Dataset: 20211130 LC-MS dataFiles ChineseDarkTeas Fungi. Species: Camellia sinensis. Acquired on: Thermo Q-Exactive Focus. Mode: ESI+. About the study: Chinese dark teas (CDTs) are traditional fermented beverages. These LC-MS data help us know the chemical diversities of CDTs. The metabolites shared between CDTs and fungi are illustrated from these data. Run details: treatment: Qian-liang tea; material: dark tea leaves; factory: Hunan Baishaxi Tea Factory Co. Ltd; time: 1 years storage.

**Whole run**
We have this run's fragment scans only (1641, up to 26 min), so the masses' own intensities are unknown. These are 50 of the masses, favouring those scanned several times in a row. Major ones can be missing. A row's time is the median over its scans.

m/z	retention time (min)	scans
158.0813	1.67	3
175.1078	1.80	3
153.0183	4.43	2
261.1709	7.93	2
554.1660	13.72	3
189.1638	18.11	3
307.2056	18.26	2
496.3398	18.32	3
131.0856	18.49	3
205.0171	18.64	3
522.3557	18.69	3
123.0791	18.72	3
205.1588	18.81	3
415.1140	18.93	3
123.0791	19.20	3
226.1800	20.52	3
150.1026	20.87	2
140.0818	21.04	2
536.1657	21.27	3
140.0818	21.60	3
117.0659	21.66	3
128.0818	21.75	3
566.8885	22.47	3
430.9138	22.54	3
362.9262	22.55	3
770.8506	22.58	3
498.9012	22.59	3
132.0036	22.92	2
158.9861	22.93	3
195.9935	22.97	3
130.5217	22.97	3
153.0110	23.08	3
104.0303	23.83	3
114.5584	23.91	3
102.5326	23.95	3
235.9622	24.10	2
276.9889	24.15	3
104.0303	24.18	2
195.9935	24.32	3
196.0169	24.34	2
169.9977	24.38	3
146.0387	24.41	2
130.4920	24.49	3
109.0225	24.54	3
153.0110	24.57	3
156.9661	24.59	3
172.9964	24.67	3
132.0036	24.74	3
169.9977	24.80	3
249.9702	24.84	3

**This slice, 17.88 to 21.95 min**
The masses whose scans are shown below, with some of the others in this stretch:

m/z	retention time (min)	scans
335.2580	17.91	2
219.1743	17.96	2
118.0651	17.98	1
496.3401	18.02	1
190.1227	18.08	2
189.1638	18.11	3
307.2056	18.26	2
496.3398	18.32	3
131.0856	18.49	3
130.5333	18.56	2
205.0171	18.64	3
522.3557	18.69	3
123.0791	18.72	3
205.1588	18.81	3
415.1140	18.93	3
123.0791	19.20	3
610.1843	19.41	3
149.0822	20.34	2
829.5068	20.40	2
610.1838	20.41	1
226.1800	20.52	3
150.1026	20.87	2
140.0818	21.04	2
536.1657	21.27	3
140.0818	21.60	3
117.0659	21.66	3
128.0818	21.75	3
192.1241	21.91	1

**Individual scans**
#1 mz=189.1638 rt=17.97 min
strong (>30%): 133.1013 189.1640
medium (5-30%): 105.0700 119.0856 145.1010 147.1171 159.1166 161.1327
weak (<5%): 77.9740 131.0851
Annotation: Ion formula C14H21+; adduct and structure open.
Peak assignments:
m/z 189.1640 C14H21+ precursor
m/z 161.1327 C12H17+ loss of C2H4
m/z 159.1166 C12H15+ loss of C2H6
m/z 147.1171 C11H15+ loss of C3H6
m/z 145.1010 C11H13+ loss of C3H8
m/z 133.1013 C10H13+ loss of C4H8
m/z 131.0851 C10H11+ loss of C4H10
m/z 119.0856 C9H11+ loss of C5H10
m/z 105.0700 C8H9+ loss of C6H12

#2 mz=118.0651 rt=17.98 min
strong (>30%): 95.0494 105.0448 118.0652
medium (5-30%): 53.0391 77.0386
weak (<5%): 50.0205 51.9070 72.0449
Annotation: Tentative composition C8H8N+.

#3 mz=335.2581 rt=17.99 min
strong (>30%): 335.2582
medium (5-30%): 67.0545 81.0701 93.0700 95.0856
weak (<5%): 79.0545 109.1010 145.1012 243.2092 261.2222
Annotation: Ion formula C21H35O3+; adduct and structure open.
Peak assignments:
m/z 335.2582 C21H35O3+ precursor
m/z 261.2222 C18H29O+ loss of C3H6O2
m/z 145.1012 C11H13+
m/z 109.1010 C8H13+
m/z 95.0856 C7H11+
m/z 93.0700 C7H9+
m/z 81.0701 C6H9+
m/z 79.0545 C6H7+
m/z 67.0545 C5H7+

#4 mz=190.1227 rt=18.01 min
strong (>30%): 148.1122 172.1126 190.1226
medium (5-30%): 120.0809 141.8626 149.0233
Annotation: C12H16NO+; most likely C12H15NO as [M+H]+. No structure assigned.
Candidates for C12H15NO [M+H]+, with the chance of each:
7% 1-(2-pyrrolidin-1-ylphenyl)ethanone, CC(=O)c1ccccc1N1CCCC1
5% 4-(3-methylanilino)pent-3-en-2-one, CC(=O)C=C(C)Nc1cccc(C)c1
4% 3-(2-methylidene-1-pyridinyl)hex-3-en-2-one, C=C1C=CC=CN1C(=CCC)C(C)=O
84% something else
Peak assignments:
m/z 190.1226 C12H16NO+ precursor
m/z 172.1126 C12H14N+ loss of H2O
m/z 148.1122 C10H14N+ loss of C2H2O
m/z 120.0809 C8H10N+ loss of C4H6O

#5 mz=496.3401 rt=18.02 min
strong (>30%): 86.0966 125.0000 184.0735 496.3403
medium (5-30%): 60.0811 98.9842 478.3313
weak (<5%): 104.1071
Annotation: Lipid: LPC 16:0 (C24H50NO7P, [M+H]+). The spectrum gives chain length, not branching or attachment site.
Peak assignments:
m/z 496.3403 C24H51NO7P+ precursor
m/z 478.3313 C24H49NO6P+ loss of H2O
m/z 184.0735 C5H15NO4P+
m/z 125.0000 C2H6O4P+
m/z 104.1071 C5H14NO+
m/z 98.9842 H4O4P+
m/z 86.0966 C5H12N+
m/z 60.0811 C3H10N+

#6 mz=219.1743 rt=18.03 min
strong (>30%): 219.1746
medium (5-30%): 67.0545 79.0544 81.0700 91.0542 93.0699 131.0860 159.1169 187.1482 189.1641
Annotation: Ion formula C15H23O+; adduct and structure open.
Peak assignments:
m/z 219.1746 C15H23O+ precursor
m/z 189.1641 C14H21+ loss of CH2O
m/z 187.1482 C14H19+ loss of CH4O
m/z 159.1169 C12H15+ loss of C3H8O
m/z 131.0860 C10H11+ loss of C5H12O
m/z 93.0699 C7H9+
m/z 91.0542 C7H7+
m/z 81.0700 C6H9+
m/z 79.0544 C6H7+
m/z 67.0545 C5H7+

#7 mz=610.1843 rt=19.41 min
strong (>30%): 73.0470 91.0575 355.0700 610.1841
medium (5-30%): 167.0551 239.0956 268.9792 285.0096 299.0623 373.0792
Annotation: Reads as siloxane background ion.

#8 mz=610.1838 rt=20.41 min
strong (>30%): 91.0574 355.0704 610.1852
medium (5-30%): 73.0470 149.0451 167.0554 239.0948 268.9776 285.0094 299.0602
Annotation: Reads as siloxane background ion.

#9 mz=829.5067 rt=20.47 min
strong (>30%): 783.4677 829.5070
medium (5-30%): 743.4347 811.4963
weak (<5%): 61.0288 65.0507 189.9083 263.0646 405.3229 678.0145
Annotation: Mass differences fit H2O to 811.4963. Small ions: 61.0288 C2H5O2+. No confident formula. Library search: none.

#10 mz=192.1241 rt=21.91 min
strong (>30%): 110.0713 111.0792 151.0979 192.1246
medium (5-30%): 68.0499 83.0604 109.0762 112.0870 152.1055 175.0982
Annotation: Tentative composition C9H14N5+. A better scan would help confirm this.
Peak assignments:
m/z 192.1246 C9H14N5+ precursor
m/z 175.0982 C9H11N4+ loss of NH3
m/z 152.1055 C7H12N4+•
m/z 151.0979 C7H11N4+ loss of C2H3N
m/z 112.0870 C5H10N3+ loss of C4H4N2
m/z 110.0713 C5H8N3+ loss of C4H6N2
m/z 109.0762 C6H9N2+ loss of C3H5N3
m/z 83.0604 C4H7N2+
m/z 68.0499 C4H6N+

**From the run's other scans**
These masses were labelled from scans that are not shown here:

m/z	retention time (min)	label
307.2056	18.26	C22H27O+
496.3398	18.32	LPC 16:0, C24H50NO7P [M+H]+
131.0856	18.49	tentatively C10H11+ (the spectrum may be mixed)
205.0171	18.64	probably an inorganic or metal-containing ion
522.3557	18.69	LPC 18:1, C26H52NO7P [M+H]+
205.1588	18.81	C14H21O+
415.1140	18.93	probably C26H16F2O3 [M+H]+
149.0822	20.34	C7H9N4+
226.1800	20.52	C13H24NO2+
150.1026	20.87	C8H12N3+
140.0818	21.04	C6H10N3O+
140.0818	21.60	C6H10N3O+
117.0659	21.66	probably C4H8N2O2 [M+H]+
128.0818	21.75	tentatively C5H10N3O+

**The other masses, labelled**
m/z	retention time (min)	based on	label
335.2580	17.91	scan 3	C21H35O3+
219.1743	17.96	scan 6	C15H23O+
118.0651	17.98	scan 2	tentatively C8H8N+
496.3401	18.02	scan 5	LPC 16:0, C24H50NO7P [M+H]+
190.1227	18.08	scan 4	probably C12H15NO [M+H]+
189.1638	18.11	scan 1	C14H21+
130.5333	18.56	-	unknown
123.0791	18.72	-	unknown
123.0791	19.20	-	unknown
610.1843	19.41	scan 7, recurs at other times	probably a siloxane background ion (perhaps background, or a peak's tail)
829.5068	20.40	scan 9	unknown
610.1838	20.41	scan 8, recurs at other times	probably a siloxane background ion (perhaps background, or a peak's tail)
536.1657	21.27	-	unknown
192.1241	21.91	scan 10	tentatively C9H14N5+